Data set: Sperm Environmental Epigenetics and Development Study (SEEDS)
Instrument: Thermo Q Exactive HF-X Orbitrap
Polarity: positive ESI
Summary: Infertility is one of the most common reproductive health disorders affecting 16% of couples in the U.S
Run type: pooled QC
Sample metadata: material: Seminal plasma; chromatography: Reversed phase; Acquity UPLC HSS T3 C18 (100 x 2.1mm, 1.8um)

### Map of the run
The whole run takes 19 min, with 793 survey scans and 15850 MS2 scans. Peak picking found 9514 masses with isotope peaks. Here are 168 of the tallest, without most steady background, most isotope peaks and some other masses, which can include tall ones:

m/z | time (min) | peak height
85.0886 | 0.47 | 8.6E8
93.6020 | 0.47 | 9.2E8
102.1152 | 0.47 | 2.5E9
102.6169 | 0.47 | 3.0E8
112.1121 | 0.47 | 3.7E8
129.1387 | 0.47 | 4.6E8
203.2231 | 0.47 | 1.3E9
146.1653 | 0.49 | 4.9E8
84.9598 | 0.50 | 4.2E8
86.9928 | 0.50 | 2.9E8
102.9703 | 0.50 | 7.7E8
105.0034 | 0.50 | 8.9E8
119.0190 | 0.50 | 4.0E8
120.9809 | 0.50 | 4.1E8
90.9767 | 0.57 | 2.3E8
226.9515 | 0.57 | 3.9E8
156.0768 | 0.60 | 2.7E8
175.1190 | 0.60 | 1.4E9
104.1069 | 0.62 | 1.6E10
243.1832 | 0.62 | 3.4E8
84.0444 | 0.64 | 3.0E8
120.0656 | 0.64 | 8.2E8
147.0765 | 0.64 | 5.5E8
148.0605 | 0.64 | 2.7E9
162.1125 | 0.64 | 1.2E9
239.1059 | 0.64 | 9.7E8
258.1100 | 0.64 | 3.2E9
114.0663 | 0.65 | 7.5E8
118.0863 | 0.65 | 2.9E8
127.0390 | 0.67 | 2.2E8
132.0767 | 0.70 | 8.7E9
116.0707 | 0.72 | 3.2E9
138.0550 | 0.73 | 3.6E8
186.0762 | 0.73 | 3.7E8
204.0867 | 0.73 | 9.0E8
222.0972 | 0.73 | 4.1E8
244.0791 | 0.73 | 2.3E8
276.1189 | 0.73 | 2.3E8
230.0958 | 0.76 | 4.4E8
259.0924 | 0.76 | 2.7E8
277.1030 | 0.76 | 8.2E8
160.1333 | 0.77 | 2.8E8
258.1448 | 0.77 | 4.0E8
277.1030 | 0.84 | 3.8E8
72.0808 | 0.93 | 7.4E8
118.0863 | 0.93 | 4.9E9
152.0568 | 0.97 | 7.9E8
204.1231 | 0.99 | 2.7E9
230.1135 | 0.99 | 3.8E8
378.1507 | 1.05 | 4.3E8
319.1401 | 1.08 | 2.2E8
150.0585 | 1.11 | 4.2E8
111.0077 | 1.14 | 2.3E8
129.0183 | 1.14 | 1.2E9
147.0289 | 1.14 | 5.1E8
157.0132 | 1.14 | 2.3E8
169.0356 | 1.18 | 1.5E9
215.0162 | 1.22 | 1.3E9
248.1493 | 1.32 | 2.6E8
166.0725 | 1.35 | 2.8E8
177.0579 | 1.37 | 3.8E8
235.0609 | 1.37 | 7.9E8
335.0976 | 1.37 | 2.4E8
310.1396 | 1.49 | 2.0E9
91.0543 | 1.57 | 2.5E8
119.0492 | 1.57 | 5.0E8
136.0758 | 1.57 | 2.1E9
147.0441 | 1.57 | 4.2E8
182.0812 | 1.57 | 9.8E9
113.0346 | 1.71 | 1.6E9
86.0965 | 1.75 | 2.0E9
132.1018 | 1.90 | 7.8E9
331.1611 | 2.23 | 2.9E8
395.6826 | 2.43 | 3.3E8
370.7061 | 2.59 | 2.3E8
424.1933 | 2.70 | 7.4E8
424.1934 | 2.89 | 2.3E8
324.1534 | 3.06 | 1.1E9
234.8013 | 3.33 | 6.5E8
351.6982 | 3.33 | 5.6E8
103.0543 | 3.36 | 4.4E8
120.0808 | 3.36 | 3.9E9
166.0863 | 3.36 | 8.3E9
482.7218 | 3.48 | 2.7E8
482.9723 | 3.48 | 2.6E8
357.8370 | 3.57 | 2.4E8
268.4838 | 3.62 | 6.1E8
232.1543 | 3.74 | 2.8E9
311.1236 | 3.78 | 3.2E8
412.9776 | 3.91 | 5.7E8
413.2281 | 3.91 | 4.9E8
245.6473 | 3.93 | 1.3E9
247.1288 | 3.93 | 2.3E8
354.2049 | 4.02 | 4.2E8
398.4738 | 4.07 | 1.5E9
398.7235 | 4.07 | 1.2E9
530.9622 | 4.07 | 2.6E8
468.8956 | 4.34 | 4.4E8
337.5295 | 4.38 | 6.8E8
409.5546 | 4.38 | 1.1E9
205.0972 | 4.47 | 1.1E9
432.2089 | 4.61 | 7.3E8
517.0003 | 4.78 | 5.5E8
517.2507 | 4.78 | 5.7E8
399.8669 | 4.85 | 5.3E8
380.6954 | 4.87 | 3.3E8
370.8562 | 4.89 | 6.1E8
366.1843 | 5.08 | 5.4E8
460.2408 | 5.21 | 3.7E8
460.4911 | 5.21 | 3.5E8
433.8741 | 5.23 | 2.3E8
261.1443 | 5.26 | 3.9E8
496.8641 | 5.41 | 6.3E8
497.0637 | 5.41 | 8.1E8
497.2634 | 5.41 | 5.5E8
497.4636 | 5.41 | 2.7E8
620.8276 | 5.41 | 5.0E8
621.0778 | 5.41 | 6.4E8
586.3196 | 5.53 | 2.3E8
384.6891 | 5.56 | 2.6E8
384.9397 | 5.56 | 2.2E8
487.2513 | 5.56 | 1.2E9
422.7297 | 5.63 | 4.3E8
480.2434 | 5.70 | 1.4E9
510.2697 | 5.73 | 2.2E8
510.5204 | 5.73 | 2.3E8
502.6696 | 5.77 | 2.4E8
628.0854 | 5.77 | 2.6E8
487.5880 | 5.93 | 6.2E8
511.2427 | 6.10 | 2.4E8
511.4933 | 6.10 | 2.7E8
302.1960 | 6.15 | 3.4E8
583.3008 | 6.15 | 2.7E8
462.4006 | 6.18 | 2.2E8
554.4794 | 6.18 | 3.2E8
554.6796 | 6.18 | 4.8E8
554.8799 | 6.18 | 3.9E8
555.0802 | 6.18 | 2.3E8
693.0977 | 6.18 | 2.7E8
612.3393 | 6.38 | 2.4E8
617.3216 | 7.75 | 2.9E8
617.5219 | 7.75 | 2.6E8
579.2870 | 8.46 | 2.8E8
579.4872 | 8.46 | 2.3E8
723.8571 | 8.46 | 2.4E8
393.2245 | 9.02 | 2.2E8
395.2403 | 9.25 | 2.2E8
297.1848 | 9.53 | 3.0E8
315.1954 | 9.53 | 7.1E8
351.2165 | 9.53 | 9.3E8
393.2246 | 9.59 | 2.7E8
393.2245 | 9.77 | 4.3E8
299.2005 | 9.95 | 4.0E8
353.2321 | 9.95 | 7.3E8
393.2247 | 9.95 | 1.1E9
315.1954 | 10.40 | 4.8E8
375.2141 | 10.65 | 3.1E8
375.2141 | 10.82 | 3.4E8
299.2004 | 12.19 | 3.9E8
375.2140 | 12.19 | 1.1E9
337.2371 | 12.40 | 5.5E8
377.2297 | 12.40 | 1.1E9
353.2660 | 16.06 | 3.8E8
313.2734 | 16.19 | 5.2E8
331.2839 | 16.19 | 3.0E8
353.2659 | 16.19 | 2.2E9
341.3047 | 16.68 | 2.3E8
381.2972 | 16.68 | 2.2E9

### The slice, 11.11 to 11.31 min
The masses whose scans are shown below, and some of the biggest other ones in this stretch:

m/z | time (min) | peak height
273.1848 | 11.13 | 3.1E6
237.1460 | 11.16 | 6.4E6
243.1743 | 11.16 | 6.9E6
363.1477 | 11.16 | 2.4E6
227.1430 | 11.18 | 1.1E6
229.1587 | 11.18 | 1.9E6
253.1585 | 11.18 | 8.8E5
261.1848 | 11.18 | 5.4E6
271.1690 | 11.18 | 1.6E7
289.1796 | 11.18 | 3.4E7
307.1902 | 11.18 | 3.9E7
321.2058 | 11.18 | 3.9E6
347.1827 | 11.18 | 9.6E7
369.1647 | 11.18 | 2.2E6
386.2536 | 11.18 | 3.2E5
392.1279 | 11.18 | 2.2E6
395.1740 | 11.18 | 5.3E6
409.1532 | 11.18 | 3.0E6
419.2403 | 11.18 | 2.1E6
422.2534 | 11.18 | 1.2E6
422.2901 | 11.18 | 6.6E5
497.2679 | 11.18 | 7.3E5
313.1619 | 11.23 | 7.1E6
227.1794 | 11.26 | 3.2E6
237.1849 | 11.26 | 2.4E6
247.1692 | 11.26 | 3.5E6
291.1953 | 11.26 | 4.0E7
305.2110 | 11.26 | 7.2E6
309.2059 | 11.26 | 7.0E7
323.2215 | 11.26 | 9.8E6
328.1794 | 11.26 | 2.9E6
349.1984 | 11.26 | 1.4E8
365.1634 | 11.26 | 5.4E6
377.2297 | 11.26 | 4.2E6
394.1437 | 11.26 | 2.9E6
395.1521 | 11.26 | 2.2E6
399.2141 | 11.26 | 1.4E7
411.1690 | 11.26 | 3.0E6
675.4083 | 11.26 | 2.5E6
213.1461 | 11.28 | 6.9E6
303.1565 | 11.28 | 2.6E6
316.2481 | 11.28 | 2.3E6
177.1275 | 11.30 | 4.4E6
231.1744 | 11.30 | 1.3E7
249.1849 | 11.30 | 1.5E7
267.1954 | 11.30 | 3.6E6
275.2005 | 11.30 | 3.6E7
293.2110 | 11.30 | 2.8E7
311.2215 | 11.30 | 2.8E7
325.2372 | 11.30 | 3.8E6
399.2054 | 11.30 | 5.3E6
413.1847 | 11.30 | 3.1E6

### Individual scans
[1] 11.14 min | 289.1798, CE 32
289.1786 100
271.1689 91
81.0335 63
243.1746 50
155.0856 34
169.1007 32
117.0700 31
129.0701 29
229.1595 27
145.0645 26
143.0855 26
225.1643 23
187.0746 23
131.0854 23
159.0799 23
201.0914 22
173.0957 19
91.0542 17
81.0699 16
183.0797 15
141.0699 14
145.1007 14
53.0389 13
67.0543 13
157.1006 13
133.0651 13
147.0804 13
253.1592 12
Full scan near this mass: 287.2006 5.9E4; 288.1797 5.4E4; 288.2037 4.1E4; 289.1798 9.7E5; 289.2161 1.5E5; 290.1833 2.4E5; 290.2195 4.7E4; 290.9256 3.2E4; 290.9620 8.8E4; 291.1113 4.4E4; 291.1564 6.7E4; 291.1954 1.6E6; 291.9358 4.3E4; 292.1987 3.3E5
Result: Level 3: related to the [M+H-2H2O]+ ion of Arbaprostil, CCCCCC(C)(O)C=CC1C(O)CC(=O)C1CC=CCCCC(=O)O, with -C3H6 (-42.0470 Da). Ion formula C18H25O3+. The link is tentative.
Peak assignments:
- 53.0389 = C4H5+
- 67.0543 = C5H7+
- 81.0335 = C5H5O+
- 81.0699 = C6H9+
- 91.0542 = C7H7+
- 117.0700 = C9H9+
- 129.0701 = C10H9+
- 131.0854 = C10H11+
- 143.0855 = C11H11+
- 145.0645 = C10H9O+
- 145.1007 = C11H13+
- 155.0856 = C12H11+
- 157.1006 = C12H13+
- 159.0799 = C11H11O+
- 169.1007 = C13H13+
- 173.0957 = C12H13O+
- 201.0914 = C13H13O2+
- 225.1643 = C17H21+
- 229.1595 = C16H21O+
- 253.1592 = C18H21O+
- 271.1689 = C18H23O2+
- 289.1786 = precursor

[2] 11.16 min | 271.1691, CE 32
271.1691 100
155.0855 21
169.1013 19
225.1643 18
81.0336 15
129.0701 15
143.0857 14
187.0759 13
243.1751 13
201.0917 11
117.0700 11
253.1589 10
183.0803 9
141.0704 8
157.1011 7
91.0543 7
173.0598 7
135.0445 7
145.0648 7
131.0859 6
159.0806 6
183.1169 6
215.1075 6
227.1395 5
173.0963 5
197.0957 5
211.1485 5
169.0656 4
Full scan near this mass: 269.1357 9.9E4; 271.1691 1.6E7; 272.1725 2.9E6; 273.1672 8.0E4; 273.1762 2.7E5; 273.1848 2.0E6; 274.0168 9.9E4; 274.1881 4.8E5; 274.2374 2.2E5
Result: Elutes with scan 1, and the two masses fit one molecule, C18H24O3, as [M+H]+ there and [M+H-H2O]+ here. The ion is then C18H23O2+.
Peak assignments:
- 81.0336 = C5H5O+
- 91.0543 = C7H7+
- 117.0700 = C9H9+
- 129.0701 = C10H9+
- 131.0859 = C10H11+
- 135.0445 = C8H7O2+
- 141.0704 = C11H9+
- 143.0857 = C11H11+
- 145.0648 = C10H9O+
- 155.0855 = C12H11+
- 157.1011 = C12H13+
- 159.0806 = C11H11O+
- 169.0656 = C12H9O+
- 169.1013 = C13H13+
- 173.0598 = C11H9O2+
- 173.0963 = C12H13O+
- 183.0803 = C13H11O+
- 183.1169 = C14H15+
- 187.0759 = C12H11O2+
- 197.0957 = C14H13O+
- 201.0917 = C13H13O2+
- 211.1485 = C16H19+
- 215.1075 = C14H15O2+
- 225.1643 = C17H21+
- 243.1751 = C17H23O+
- 253.1589 = C18H21O+
- 271.1691 = precursor

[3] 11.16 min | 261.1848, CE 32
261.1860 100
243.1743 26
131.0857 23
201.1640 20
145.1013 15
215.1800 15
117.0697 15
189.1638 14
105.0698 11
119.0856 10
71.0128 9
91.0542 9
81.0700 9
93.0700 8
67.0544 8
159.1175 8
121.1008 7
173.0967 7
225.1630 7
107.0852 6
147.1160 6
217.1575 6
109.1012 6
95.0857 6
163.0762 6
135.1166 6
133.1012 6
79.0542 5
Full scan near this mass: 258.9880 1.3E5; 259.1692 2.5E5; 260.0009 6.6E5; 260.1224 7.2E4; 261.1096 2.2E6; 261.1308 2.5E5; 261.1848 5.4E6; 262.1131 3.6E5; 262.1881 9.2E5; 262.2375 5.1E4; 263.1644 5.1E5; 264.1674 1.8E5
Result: Ion formula C17H25O2+; adduct and structure open. (p = 0.99).
Peak assignments:
- 67.0544 = C5H7+
- 71.0128 = C3H3O2+
- 79.0542 = C6H7+
- 81.0700 = C6H9+
- 91.0542 = C7H7+
- 93.0700 = C7H9+
- 95.0857 = C7H11+
- 105.0698 = C8H9+
- 107.0852 = C8H11+
- 109.1012 = C8H13+
- 117.0697 = C9H9+
- 119.0856 = C9H11+
- 121.1008 = C9H13+
- 131.0857 = C10H11+
- 133.1012 = C10H13+
- 135.1166 = C10H15+
- 145.1013 = C11H13+
- 159.1175 = C12H15+
- 163.0762 = C10H11O2+
- 173.0967 = C12H13O+
- 189.1638 = C14H21+
- 201.1640 = C15H21+
- 215.1800 = C16H23+
- 243.1743 = C17H23O+
- 261.1860 = precursor

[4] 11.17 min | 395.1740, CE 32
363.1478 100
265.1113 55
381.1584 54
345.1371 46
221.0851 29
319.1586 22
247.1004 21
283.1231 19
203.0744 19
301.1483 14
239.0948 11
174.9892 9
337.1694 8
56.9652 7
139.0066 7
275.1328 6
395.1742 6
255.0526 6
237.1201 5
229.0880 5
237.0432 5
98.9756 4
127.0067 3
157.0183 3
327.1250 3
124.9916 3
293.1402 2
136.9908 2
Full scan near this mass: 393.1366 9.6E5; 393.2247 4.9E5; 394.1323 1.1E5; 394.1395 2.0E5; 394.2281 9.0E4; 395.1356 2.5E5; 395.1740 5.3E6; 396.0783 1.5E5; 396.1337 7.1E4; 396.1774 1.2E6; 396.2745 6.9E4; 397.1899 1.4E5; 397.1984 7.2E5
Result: Probably not a sample metabolite as such: calcium adduct ion, CaC16H34NO5Cl+. (p = 0.50)

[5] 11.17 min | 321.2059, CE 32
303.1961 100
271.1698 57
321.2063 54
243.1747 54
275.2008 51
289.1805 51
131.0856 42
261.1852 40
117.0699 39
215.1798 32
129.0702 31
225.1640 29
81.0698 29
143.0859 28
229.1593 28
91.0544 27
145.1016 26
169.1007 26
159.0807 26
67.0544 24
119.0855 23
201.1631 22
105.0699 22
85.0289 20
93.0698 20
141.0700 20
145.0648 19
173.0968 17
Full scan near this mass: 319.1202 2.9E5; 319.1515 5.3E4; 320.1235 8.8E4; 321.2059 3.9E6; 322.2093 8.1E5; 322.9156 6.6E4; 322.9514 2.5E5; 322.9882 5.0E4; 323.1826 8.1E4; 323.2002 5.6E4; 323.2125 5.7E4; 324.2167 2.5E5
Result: Ion formula C19H29O4+; adduct and structure open. (p = 1.00).
Peak assignments:
- 67.0544 = C5H7+
- 81.0698 = C6H9+
- 85.0289 = C4H5O2+
- 91.0544 = C7H7+
- 93.0698 = C7H9+
- 105.0699 = C8H9+
- 117.0699 = C9H9+
- 119.0855 = C9H11+
- 129.0702 = C10H9+
- 131.0856 = C10H11+
- 141.0700 = C11H9+
- 143.0859 = C11H11+
- 145.0648 = C10H9O+
- 145.1016 = C11H13+
- 159.0807 = C11H11O+
- 169.1007 = C13H13+
- 173.0968 = C12H13O+
- 201.1631 = C15H21+
- 215.1798 = C16H23+
- 225.1640 = C17H21+
- 229.1593 = C16H21O+
- 243.1747 = C17H23O+
- 261.1852 = C17H25O2+
- 271.1698 = C18H23O2+
- 275.2008 = C18H27O2+
- 289.1805 = C18H25O3+
- 303.1961 = C19H27O3+
- 321.2063 = precursor

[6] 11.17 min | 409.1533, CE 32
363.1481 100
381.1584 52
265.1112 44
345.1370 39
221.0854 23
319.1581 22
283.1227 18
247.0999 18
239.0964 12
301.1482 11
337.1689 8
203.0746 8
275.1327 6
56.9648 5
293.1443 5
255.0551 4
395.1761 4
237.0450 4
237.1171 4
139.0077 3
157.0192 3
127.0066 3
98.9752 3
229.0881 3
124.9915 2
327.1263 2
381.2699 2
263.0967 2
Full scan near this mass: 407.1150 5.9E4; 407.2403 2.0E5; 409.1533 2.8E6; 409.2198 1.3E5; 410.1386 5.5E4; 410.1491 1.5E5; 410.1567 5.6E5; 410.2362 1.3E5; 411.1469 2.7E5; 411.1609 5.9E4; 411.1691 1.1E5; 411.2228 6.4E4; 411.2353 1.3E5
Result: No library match. No formula scored well. Precursor loses CO to 381.1584, CH2O2 to 363.1481, CH2O2 + H2O to 345.1370, C6H10O5 to 247.0999.

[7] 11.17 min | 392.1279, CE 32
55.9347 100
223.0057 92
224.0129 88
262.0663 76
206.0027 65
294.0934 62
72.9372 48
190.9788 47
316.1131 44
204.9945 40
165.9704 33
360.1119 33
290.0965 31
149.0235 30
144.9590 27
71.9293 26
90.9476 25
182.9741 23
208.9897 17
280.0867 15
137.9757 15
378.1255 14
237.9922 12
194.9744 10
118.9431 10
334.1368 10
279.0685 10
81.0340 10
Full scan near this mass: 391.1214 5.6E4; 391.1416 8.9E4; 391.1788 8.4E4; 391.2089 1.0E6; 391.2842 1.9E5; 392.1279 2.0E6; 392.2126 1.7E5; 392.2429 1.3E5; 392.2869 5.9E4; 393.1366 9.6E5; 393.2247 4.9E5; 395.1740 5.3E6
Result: Probably not a sample metabolite as such: iron adduct ion, FeC16H31NO4Cl+. (p = 0.81)

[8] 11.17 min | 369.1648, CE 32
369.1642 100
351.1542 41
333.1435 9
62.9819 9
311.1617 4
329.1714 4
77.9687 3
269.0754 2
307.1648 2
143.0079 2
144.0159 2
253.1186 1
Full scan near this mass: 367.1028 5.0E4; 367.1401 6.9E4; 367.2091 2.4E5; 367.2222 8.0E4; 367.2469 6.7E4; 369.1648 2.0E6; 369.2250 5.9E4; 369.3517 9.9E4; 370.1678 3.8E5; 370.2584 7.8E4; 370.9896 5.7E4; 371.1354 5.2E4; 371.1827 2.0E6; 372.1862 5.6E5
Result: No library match. No formula scored well. Precursor loses H2O to 351.1542, 2 H2O to 333.1435.

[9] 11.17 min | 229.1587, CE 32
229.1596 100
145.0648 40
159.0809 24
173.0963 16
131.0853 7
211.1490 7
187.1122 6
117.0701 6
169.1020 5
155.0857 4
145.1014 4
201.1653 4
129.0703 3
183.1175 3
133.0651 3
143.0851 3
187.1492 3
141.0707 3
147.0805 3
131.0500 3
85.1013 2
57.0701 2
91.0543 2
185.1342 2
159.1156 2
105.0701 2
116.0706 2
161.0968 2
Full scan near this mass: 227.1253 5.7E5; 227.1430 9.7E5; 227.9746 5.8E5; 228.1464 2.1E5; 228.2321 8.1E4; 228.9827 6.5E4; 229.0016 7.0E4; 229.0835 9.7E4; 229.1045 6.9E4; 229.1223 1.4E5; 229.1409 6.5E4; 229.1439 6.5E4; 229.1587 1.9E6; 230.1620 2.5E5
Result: Comes out with scan 1, which has this ion among its fragments, so it may be a piece broken off in the ion source. Without that clue: Ion formula C16H21O+; adduct and structure open. (p = 0.99).
Peak assignments:
- 57.0701 = C4H9+
- 85.1013 = C6H13+
- 91.0543 = C7H7+
- 105.0701 = C8H9+
- 117.0701 = C9H9+
- 129.0703 = C10H9+
- 131.0500 = C9H7O+
- 131.0853 = C10H11+
- 133.0651 = C9H9O+
- 141.0707 = C11H9+
- 143.0851 = C11H11+
- 145.0648 = C10H9O+
- 145.1014 = C11H13+
- 147.0805 = C10H11O+
- 155.0857 = C12H11+
- 159.0809 = C11H11O+
- 161.0968 = C11H13O+
- 169.1020 = C13H13+
- 173.0963 = C12H13O+
- 183.1175 = C14H15+
- 187.1122 = C13H15O+
- 187.1492 = C14H19+
- 211.1490 = C16H19+
- 229.1596 = precursor

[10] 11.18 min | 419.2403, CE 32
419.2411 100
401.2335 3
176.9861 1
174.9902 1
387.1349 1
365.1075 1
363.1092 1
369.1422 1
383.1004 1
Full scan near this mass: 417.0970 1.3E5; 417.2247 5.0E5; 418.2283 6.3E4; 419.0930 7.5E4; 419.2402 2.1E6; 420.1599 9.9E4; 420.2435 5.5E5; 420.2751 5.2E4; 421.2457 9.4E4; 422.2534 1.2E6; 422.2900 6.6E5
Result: Ion formula C22H36NaO6+; adduct and structure open. A better scan would help confirm this.

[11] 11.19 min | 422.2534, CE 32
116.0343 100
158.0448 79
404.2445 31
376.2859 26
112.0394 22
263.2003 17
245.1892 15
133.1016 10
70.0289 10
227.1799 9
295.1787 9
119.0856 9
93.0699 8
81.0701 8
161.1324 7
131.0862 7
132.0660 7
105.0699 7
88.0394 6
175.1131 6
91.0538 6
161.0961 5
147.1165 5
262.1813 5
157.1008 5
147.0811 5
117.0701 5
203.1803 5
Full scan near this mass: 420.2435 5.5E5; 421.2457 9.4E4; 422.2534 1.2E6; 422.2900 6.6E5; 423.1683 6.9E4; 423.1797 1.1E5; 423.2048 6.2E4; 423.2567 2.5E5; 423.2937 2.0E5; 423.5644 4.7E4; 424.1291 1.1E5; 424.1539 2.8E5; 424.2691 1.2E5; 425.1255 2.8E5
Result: Best ion formula, uncertain: C23H36NO6+. (p = 0.78).
Peak assignments:
- 70.0289 = C3H4NO+
- 81.0701 = C6H9+
- 88.0394 = C3H6NO2+
- 91.0538 = C7H7+
- 93.0699 = C7H9+
- 105.0699 = C8H9+
- 112.0394 = C5H6NO2+
- 116.0343 = C4H6NO3+
- 117.0701 = C9H9+
- 119.0856 = C9H11+
- 131.0862 = C10H11+
- 132.0660 = C5H10NO3+
- 133.1016 = C10H13+
- 147.0811 = C10H11O+
- 147.1165 = C11H15+
- 157.1008 = C12H13+
- 158.0448 = C6H8NO4+
- 161.0961 = C11H13O+
- 161.1324 = C12H17+
- 203.1803 = C15H23+
- 227.1799 = C17H23+
- 262.1813 = C16H24NO2+
- 263.2003 = C17H27O2+
- 404.2445 = C23H34NO5+

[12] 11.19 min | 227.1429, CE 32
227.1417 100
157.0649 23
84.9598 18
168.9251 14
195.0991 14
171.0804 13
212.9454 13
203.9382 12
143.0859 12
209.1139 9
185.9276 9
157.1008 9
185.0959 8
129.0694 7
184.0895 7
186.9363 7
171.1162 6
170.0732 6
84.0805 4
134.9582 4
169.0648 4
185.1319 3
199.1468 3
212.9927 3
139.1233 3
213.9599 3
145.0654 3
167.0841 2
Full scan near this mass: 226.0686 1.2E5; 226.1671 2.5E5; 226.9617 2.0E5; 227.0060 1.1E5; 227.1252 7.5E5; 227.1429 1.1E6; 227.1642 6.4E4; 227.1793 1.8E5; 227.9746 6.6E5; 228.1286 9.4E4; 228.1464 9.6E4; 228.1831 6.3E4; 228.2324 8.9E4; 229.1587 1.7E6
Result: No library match. No formula scored well. Precursor loses C3H6 to 185.0959, C4H8 to 171.0804. By mass alone: 157.1008 C12H13+, 143.0859 C11H11+. The spectrum may be mixed.

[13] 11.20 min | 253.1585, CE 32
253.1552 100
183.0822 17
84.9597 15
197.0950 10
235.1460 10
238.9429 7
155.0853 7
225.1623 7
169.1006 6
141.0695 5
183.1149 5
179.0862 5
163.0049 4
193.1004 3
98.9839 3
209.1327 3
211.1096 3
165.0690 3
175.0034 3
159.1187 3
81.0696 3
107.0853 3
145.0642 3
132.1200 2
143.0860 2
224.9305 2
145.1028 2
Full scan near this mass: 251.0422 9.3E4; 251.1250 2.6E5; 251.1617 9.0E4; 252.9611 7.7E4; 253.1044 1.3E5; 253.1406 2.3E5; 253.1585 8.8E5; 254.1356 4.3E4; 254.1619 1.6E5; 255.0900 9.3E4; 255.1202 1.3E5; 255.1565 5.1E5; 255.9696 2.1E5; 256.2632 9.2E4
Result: Appears at about the same time as scan 1, and together they fit one molecule, C18H24O3, as [M+H]+ there and [M+H-2H2O]+ here. Going by this scan only: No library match. No formula scored well. Precursor loses C4H8 to 197.0950. By mass alone: 155.0853 C12H11+, 143.0860 C11H11+, 141.0695 C11H9+, 107.0853 C8H11+, 81.0696 C6H9+.

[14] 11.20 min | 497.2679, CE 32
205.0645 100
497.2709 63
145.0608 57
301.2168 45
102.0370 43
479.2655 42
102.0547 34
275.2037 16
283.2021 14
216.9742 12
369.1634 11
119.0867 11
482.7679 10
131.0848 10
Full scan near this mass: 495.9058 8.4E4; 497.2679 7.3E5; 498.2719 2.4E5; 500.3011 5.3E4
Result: Ion formula C25H41N2O6S+; adduct and structure open. (p = 0.94).
Possible structures (probability):
- 10% LTD4, CCCCCC=CCC=CC=CC=CC(SCC(N)C(=O)NCC(=O)O)C(O)CCCC(=O)O as [M+H]+
- 3% 14,15-HxA3-D(11S), CCCCCC(O)C(C=CC(O)CC=CCC=CCCCC(=O)O)SCC(N)C(=O)NCC(=O)O as [M+H-H2O]+
- 87% other
Peak assignments:
- 102.0370 = C4H8NS+
- 102.0547 = C4H8NO2+
- 131.0848 = C10H11+
- 145.0608 = C5H9N2O3+
- 275.2037 = C15H31O2S+
- 283.2021 = C15H27N2O3+
- 301.2168 = C20H29O2+
- 497.2709 = precursor

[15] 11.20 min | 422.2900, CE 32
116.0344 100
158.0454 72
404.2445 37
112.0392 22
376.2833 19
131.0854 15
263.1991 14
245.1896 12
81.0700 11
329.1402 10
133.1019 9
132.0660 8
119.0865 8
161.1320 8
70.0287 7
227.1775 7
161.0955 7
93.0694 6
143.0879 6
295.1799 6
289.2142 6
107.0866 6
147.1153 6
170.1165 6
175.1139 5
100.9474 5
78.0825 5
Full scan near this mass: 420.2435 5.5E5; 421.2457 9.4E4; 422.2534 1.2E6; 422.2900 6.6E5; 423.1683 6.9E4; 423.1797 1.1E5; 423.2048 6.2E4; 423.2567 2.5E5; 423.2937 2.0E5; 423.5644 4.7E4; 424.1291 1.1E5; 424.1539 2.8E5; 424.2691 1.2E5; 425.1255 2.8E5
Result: Best ion formula, uncertain: C24H40NO5+. (p = 0.78) The spectrum may be mixed.
Peak assignments:
- 70.0287 = C3H4NO+
- 81.0700 = C6H9+
- 93.0694 = C7H9+
- 107.0866 = C8H11+
- 112.0392 = C5H6NO2+
- 116.0344 = C4H6NO3+
- 119.0865 = C9H11+
- 131.0854 = C10H11+
- 132.0660 = C5H10NO3+
- 133.1019 = C10H13+
- 158.0454 = C6H8NO4+
- 161.0955 = C11H13O+
- 161.1320 = C12H17+
- 245.1896 = C17H25O+

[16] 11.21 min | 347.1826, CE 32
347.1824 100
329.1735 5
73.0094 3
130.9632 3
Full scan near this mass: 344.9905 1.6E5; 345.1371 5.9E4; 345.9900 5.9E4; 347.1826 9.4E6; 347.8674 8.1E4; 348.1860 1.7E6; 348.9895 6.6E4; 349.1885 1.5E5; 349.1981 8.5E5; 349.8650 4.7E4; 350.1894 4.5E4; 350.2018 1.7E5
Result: Best ion formula, uncertain: C18H28NaO5+.

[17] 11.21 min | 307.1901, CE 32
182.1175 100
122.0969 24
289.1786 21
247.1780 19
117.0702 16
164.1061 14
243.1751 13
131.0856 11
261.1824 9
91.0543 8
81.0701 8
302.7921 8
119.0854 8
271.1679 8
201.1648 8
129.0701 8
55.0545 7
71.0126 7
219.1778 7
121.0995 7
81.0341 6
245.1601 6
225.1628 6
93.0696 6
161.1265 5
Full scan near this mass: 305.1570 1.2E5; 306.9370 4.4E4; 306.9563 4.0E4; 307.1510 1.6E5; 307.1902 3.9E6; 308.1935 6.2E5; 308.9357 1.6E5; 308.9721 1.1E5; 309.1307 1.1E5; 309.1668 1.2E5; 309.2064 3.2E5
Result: Ion formula C18H27O4+; adduct and structure open. This ion alone may not settle the call. Much of the strong signal is not assigned to this ion.

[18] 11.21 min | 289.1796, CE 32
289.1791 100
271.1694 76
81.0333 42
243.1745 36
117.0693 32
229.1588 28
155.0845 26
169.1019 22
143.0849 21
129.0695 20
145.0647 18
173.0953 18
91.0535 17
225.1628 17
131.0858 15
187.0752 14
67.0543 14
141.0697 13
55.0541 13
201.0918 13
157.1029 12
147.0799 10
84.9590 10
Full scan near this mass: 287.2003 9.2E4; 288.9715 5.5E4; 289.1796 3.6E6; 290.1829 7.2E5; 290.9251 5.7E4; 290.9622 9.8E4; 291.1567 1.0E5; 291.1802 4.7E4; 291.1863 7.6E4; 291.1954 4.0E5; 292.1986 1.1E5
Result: Comes out with scan 17, and together they fit one molecule, C18H26O4, as [M+H]+ there and [M+H-H2O]+ here. The ion is then C18H25O3+.
Peak assignments:
- 55.0541 = C4H7+
- 67.0543 = C5H7+
- 81.0333 = C5H5O+
- 91.0535 = C7H7+
- 117.0693 = C9H9+
- 129.0695 = C10H9+
- 131.0858 = C10H11+
- 141.0697 = C11H9+
- 143.0849 = C11H11+
- 145.0647 = C10H9O+
- 147.0799 = C10H11O+
- 169.1019 = C13H13+
- 173.0953 = C12H13O+
- 187.0752 = C12H11O2+
- 201.0918 = C13H13O2+
- 229.1588 = C16H21O+
- 243.1745 = C17H23O+
- 271.1694 = C18H23O2+
- 289.1791 = precursor

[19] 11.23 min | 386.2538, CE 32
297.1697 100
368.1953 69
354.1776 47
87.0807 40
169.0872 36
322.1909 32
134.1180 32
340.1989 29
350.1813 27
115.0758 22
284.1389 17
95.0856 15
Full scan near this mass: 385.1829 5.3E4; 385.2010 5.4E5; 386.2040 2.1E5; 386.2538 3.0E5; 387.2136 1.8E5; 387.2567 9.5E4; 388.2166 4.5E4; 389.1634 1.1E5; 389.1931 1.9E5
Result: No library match. No formula scored well. By mass alone: 134.1180 C6H16NO2+, 115.0758 C6H11O2+, 95.0856 C7H11+, 87.0807 C5H11O+.

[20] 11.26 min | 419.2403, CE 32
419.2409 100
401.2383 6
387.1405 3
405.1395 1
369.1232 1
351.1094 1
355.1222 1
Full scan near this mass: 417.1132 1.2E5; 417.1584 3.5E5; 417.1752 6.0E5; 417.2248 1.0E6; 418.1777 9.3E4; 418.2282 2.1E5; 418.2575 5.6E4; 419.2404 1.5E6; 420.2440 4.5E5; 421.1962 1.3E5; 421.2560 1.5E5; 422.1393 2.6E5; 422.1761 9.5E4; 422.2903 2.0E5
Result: Ion formula C22H36NaO6+; adduct and structure open. A better scan would help confirm this.

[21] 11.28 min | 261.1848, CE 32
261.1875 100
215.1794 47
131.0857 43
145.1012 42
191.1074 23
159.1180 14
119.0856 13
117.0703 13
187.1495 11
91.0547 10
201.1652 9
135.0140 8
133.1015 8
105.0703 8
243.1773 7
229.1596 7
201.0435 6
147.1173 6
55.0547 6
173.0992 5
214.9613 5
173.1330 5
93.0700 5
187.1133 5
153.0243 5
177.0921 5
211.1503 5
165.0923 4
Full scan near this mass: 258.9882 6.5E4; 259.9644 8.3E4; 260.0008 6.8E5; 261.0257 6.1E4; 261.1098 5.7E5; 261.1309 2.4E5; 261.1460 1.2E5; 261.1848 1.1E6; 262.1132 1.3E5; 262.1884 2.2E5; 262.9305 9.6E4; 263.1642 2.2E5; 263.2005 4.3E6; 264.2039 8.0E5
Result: Elutes with scan 5, which has this ion among its fragments, so it may be a piece broken off in the ion source. Going by this scan only: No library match. Ranked ion formulas (unconfirmed): C17H25O2+ 0.94. Assuming C17H25O2+: assigned ions: 229.1596 C16H21O+, 215.1794 C16H23+, 191.1074 C12H15O2+, 177.0921 C11H13O2+, 173.1330 C13H17+, 147.1173 C11H15+, 145.1012 C11H13+, 133.1015 C10H13+, 131.0857 C10H11+, 119.0856 C9H11+, 117.0703 C9H9+, 105.0703 C8H9+, 93.0700 C7H9+, 91.0547 C7H7+, 55.0547 C4H7+. Precursor loses CH4O to 229.1596, CH2O2 to 215.1794.

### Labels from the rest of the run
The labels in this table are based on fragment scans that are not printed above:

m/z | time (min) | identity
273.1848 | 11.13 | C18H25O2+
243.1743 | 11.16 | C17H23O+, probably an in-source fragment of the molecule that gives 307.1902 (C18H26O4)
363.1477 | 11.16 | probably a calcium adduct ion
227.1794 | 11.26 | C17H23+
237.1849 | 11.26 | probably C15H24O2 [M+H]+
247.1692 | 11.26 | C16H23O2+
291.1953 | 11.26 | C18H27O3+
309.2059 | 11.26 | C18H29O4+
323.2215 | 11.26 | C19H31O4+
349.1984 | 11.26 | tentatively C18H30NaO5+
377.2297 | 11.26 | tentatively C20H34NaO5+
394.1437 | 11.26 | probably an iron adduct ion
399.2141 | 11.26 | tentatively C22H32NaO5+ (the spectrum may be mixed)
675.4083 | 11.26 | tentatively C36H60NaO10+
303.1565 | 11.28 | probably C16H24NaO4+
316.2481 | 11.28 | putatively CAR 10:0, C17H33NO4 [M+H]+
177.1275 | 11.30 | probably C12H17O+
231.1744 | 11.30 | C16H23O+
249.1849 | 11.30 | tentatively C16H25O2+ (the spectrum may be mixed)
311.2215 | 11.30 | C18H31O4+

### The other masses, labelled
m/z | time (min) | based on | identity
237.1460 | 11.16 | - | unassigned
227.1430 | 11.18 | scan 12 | unassigned
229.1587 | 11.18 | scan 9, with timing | C16H21O+, probably an in-source fragment of the molecule that gives 321.2058 (C19H29O4+)
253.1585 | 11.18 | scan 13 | unassigned
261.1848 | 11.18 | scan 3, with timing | C17H25O2+, probably an in-source fragment of the molecule that gives 321.2058 (C19H29O4+)
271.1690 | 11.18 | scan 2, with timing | probably [M+H-2H2O]+ of the molecule that gives 307.1902 (C18H26O4)
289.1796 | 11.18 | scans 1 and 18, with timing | probably [M+H-H2O]+ of the molecule that gives 307.1902 (C18H26O4)
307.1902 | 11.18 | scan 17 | probably C18H27O4+ (the spectrum may be mixed), which with 289.1796, 271.1690 and 243.1743 fits [M+H]+ of C18H26O4
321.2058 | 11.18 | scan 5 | C19H29O4+
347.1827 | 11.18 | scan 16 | tentatively C18H28NaO5+
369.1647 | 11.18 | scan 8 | unassigned
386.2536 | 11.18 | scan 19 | unassigned
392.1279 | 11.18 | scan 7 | probably an iron adduct ion
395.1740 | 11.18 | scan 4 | probably a calcium adduct ion
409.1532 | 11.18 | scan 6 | unassigned
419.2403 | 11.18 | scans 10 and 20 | probably C22H36NaO6+
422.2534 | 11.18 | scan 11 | tentatively C23H36NO6+
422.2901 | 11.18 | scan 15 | tentatively C24H40NO5+ (the spectrum may be mixed)
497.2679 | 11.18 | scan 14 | C25H41N2O6S+
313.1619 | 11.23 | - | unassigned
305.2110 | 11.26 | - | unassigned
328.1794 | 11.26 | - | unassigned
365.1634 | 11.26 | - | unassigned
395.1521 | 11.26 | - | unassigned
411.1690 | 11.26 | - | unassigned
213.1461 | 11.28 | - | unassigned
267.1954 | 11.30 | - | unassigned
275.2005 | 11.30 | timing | probably [M+H-2H2O]+ of the molecule that gives 311.2215 (C18H30O4)
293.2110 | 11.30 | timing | probably [M+H-H2O]+ of the molecule that gives 311.2215 (C18H30O4)
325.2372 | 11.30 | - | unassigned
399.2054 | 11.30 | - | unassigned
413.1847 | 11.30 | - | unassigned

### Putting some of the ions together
- At 11.18 min, 4 masses probably come from one molecule, C18H26O4: 307.1902 [M+H]+, 289.1796 [M+H-H2O]+, 271.1690 [M+H-2H2O]+ and 243.1743 fragment.
- At 11.30 min, 3 masses probably come from one molecule, C18H30O4: 311.2215 [M+H]+, 293.2110 [M+H-H2O]+ and 275.2005 [M+H-2H2O]+.